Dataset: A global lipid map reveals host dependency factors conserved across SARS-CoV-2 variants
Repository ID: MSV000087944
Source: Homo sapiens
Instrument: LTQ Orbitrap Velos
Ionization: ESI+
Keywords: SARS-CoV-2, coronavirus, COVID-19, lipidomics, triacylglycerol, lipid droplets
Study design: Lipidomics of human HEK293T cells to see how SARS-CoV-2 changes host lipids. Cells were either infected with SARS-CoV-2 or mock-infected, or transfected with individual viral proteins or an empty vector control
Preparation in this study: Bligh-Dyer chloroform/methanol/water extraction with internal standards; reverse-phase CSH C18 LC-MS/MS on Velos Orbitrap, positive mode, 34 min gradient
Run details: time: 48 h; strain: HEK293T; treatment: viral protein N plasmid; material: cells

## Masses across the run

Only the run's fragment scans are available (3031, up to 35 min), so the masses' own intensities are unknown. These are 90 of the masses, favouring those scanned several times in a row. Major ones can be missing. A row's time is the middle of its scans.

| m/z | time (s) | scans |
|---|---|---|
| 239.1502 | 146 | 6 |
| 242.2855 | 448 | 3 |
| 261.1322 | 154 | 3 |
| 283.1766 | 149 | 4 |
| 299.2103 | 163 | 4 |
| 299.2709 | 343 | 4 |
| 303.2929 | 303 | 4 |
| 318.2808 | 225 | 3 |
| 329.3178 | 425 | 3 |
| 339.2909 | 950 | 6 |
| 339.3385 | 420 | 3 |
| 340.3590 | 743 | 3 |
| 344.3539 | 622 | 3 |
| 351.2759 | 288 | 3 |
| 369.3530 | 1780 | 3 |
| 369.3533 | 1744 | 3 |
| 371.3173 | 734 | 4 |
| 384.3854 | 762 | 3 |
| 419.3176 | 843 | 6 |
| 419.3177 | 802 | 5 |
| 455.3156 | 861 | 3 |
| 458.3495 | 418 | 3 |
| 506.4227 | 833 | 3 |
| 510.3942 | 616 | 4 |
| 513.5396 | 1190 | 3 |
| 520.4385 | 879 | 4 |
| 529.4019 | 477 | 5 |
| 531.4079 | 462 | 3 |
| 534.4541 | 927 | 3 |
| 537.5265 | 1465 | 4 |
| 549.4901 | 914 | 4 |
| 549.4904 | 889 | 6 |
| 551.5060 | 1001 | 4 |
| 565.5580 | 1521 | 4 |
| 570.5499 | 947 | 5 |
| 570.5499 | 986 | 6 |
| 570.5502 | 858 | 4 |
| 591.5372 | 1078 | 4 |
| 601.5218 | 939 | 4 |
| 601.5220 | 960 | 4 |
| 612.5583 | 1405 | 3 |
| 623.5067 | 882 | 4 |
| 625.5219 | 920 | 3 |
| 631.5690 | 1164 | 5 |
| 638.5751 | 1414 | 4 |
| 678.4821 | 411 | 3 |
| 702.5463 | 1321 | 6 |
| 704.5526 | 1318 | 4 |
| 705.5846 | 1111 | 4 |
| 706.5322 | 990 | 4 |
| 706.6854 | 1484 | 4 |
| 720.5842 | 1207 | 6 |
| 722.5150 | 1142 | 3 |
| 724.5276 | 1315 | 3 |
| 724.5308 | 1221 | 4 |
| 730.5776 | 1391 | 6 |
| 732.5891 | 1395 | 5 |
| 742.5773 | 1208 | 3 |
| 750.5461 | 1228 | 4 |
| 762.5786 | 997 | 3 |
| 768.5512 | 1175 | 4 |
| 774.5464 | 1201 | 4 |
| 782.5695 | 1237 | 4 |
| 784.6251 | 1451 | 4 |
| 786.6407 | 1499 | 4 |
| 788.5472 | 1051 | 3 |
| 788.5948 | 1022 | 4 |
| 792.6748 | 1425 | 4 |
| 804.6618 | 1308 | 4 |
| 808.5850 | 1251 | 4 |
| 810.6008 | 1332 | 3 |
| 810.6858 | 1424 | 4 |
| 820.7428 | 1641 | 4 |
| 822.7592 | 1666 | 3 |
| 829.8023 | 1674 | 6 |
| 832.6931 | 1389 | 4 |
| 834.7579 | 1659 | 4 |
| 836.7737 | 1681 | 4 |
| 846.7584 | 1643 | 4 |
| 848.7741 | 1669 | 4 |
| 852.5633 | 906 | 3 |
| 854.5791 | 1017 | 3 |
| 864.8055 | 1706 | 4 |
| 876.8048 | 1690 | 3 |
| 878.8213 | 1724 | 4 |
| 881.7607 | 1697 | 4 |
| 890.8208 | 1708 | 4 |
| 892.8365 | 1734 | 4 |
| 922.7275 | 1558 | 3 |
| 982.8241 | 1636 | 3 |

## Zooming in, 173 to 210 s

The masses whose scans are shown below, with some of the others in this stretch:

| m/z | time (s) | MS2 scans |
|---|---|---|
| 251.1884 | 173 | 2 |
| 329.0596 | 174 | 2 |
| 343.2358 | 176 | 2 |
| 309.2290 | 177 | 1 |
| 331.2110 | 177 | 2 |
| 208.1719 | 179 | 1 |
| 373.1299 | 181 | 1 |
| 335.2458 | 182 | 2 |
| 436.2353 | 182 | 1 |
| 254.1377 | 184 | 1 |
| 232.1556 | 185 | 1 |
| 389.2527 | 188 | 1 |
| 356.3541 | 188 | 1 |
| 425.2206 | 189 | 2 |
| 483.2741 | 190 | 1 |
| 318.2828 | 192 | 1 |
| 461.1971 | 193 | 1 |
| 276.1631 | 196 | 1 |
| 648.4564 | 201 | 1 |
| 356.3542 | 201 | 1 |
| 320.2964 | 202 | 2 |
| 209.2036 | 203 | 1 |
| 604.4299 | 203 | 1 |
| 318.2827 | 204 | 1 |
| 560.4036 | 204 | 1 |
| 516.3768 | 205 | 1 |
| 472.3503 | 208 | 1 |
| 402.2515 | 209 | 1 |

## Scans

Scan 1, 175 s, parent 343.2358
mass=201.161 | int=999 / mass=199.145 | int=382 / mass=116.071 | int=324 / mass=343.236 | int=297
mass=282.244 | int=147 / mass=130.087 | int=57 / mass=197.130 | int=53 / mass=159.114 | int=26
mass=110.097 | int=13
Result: Formula candidates: C16H31N4O4+ 0.75. Top candidate: [M+H]+ of C16H30N4O4. Under C16H31N4O4+: assigned product ions: 201.161 C10H21N2O2+, 199.145 C10H19N2O2+, 197.130 C10H17N2O2+, 130.087 C6H12NO2+, 116.071 C5H10NO2+. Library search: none.

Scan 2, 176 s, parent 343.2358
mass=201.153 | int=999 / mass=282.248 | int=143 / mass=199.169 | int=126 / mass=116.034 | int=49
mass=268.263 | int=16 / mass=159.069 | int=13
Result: Formula candidates: C16H31N4O4+ 0.42. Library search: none.

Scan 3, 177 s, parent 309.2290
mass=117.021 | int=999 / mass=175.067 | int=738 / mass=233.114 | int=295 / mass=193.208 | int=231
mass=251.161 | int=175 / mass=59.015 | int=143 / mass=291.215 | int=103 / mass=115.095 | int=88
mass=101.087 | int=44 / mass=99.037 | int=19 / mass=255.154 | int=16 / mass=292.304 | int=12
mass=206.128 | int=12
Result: Ion formula C15H33O6+; adduct and structure open. This scan alone may not settle the call. Some main peaks are unassigned, so the spectrum may be mixed.

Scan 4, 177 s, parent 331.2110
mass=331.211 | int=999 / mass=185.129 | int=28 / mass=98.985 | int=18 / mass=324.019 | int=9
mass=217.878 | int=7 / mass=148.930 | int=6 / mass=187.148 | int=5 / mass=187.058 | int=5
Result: Ion formula C15H32NaO6+; adduct and structure open. This ion alone may not settle the call.

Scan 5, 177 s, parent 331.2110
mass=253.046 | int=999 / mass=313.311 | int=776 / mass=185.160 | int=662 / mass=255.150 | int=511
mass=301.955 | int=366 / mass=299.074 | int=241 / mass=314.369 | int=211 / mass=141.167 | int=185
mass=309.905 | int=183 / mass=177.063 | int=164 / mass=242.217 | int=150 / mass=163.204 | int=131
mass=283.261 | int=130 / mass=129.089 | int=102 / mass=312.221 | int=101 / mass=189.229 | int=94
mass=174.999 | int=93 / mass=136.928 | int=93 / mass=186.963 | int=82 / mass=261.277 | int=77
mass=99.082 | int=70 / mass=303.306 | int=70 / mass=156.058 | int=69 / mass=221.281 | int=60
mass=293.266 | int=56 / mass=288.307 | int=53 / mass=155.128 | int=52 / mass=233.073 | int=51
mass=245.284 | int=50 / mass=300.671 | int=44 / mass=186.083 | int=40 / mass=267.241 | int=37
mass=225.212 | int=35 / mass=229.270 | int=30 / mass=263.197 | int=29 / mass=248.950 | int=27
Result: Best ion formula, uncertain: C15H32NaO6+. This ion alone may not settle the call. Some main peaks are unassigned, so the spectrum may be mixed.

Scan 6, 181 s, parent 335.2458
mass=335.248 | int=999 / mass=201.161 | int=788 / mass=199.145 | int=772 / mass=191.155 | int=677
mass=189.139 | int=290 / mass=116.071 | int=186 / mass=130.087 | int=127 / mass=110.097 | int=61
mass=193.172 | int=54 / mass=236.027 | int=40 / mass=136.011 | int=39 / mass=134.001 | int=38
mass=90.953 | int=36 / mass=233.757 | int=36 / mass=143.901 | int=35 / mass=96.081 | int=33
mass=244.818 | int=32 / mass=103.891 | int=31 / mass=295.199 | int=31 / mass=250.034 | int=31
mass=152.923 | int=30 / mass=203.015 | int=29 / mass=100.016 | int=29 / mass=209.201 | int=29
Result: By mass alone: 130.087 C6H12NO2+, 116.071 C5H10NO2+, 110.097 C7H12N+. Formula candidates: C18H31N4O2+ 0.46. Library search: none.

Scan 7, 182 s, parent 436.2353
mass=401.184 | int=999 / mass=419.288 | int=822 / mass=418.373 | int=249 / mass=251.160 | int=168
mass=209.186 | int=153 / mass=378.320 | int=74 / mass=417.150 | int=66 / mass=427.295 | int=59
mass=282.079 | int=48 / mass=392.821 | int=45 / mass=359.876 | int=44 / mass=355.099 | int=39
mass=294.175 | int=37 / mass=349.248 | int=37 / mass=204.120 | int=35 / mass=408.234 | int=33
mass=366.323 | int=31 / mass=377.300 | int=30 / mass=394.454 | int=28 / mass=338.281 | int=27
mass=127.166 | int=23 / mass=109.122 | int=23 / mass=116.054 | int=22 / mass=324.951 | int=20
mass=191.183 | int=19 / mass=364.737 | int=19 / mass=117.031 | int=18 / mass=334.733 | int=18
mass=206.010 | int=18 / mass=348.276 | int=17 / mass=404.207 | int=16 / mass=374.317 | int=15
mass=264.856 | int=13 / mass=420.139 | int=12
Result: Ion formula C23H34NO7+; adduct and structure open. This scan alone may not settle the call. Some main peaks are unassigned, so the spectrum may be mixed.

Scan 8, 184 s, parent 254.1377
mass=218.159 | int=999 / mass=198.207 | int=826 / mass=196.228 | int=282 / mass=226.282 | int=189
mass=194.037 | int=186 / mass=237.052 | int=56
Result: Best ion formula, uncertain: C11H21NNaO4+. This ion alone may not settle the call. Some main peaks are unassigned, so the spectrum may be mixed.

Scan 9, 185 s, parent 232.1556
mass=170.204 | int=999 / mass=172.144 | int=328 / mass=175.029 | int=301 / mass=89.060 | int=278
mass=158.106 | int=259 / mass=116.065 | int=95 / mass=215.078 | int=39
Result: Best ion formula, uncertain: C11H22NO4+. Some main peaks are unassigned, so the spectrum may be mixed.

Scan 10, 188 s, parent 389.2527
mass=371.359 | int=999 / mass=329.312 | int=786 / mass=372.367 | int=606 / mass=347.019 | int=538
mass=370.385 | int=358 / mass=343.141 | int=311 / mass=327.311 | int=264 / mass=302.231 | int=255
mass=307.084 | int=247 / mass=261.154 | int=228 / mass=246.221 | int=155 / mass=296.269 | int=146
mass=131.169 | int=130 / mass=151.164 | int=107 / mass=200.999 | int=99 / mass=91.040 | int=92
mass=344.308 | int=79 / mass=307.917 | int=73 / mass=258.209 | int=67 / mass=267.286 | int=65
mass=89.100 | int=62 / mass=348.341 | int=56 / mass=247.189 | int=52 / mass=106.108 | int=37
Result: Ion formula C18H38NaO7+; adduct and structure open. This ion alone may not settle the call. Some main peaks are unassigned, so the spectrum may be mixed.

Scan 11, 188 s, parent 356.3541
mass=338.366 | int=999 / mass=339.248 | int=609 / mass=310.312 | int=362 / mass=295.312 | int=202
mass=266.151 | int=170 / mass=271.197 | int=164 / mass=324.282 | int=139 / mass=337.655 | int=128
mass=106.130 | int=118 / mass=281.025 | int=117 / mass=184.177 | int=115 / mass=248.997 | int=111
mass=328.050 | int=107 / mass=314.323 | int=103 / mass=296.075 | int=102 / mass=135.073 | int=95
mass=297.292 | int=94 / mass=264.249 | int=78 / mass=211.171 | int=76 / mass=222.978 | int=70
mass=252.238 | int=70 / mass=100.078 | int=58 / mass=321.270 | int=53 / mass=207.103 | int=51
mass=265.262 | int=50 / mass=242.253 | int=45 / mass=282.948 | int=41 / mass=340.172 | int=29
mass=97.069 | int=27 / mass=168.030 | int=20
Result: Best ion formula, uncertain: C22H46NO2+. Some main peaks are unassigned, so the spectrum may be mixed.

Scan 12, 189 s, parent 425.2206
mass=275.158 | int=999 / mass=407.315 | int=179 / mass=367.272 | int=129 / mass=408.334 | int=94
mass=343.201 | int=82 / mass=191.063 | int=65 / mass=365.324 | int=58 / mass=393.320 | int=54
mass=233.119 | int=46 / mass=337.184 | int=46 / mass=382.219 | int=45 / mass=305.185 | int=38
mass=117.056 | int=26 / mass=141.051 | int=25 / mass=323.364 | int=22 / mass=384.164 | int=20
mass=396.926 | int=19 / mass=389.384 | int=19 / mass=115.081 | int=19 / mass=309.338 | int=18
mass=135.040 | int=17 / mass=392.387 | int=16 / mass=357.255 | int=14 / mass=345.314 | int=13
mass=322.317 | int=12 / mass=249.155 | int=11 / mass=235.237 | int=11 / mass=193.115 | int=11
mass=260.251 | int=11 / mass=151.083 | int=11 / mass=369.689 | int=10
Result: Ion formula C23H29N4O4+; adduct and structure open. This scan alone may not settle the call. Some main peaks are unassigned, so the spectrum may be mixed.

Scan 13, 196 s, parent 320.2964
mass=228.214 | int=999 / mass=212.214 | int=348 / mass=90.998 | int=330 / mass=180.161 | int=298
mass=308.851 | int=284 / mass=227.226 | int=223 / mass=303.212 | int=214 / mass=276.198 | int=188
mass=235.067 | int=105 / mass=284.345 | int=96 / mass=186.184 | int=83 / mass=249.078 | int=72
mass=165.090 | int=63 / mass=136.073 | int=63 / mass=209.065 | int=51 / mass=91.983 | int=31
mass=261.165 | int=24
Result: Best ion formula, uncertain: C21H38NO+. This scan alone may not settle the call. Some main peaks are unassigned, so the spectrum may be mixed.

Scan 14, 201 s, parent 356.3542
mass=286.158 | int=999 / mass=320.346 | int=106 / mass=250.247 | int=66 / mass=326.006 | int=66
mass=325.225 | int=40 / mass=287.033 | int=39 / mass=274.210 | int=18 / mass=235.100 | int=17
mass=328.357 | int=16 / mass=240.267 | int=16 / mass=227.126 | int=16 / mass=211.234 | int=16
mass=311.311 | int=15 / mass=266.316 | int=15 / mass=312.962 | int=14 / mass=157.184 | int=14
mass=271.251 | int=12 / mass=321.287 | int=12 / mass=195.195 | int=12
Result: Best ion formula, uncertain: C22H46NO2+. Some main peaks are unassigned, so the spectrum may be mixed.

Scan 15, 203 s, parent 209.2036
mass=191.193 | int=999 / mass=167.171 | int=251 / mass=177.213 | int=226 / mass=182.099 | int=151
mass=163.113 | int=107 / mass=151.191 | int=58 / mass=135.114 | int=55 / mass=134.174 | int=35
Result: Losses from the precursor: H2O to 191.193. No formula scored well. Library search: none.

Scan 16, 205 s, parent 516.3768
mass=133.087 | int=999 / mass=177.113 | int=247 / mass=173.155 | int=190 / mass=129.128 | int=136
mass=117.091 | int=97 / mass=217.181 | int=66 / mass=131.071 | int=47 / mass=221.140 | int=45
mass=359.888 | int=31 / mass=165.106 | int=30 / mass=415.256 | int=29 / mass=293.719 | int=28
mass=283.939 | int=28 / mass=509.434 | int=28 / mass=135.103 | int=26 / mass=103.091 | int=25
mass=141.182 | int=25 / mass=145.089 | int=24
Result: [M+NH4]+ of C24H50O10; best candidate, uncertain: CCCCCCOCCOCCOCCOCCOCCOCCOCCOCCOCCO. Likely class: Organooxygen compounds.
Assigned peaks: 117.091: C6H13O2+; 129.128: C8H17O+; 131.071: C6H11O3+; 133.087: C6H13O3+; 173.155: C10H21O2+; 177.113: C8H17O4+; 217.181: C12H25O3+; 221.140: C10H21O5+
Ranked candidates for C24H50O10 [M+NH4]+: 0.62 CCCCCCOCCOCCOCCOCCOCCOCCOCCOCCOCCO; 0.03 CCC(C)CCOCCOCCOCCOCCOCCOCCOCCOCCOCCO (in silico); 0.35 not listed

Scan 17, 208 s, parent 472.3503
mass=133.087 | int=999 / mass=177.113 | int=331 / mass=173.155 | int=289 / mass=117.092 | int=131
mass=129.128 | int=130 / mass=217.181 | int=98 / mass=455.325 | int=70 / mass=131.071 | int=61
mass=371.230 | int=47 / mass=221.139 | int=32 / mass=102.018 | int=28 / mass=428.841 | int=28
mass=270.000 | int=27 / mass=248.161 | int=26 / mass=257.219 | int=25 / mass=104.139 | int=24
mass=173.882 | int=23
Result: [M+NH4]+ of C22H46O9; best candidate, uncertain: CCCCCCOCCOCCOCCOCCOCCOCCOCCOCCO.
Assigned peaks: 117.092: C6H13O2+; 129.128: C8H17O+; 131.071: C6H11O3+; 133.087: C6H13O3+; 173.155: C10H21O2+; 177.113: C8H17O4+; 217.181: C12H25O3+; 371.230: C16H35O9+; 455.325: C22H47O9+ (loss of NH3)
Ranked candidates for C22H46O9 [M+NH4]+: 0.66 CCCCCCOCCOCCOCCOCCOCCOCCOCCOCCO; 0.08 CCC(C)CCOCCOCCOCCOCCOCCOCCOCCOCCO; 0.26 not listed

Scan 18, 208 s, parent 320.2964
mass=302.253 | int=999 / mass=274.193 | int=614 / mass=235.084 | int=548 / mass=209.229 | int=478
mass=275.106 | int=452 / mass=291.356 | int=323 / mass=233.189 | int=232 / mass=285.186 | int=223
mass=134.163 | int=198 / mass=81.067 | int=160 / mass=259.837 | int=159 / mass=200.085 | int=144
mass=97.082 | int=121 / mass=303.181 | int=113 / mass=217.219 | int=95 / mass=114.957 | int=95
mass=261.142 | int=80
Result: Best ion formula, uncertain: C21H38NO+. This scan alone may not settle the call. Some main peaks are unassigned, so the spectrum may be mixed.

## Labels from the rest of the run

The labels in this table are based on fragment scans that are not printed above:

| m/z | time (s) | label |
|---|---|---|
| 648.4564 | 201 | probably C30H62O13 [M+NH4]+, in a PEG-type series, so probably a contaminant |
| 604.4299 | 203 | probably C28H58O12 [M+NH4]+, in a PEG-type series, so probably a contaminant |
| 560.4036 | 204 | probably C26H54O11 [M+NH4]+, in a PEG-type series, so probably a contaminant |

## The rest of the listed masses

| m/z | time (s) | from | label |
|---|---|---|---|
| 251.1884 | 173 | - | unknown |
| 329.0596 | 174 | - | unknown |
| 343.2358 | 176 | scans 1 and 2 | unknown |
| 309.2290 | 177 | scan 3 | probably C15H33O6+ (the spectrum may be mixed) |
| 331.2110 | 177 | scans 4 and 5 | probably C15H32NaO6+ |
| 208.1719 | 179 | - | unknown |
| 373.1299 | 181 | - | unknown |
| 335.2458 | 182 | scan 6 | unknown |
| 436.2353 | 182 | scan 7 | probably C23H34NO7+ (the spectrum may be mixed) |
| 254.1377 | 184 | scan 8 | tentatively C11H21NNaO4+ (the spectrum may be mixed) |
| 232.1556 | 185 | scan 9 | tentatively C11H22NO4+ (the spectrum may be mixed) |
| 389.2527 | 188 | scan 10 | probably C18H38NaO7+ (the spectrum may be mixed) |
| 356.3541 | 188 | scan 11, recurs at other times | tentatively C22H46NO2+ (the spectrum may be mixed) (perhaps background, or a peak's tail) |
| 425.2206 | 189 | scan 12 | probably C23H29N4O4+ (the spectrum may be mixed) |
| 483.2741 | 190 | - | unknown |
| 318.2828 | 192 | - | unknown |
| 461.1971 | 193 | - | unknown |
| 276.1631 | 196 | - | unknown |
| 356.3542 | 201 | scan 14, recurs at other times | tentatively C22H46NO2+ (the spectrum may be mixed) (perhaps background, or a peak's tail) |
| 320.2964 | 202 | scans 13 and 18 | tentatively C21H38NO+ (the spectrum may be mixed) |
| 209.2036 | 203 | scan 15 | unknown |
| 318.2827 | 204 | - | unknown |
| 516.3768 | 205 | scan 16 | tentatively CCCCCCOCCOCCOCCOCCOCCOCCOCCOCCOCCO, C24H50O10 [M+NH4]+, usually a lab contaminant |
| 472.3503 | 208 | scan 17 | tentatively CCCCCCOCCOCCOCCOCCOCCOCCOCCOCCO, C22H46O9 [M+NH4]+, usually a lab contaminant |
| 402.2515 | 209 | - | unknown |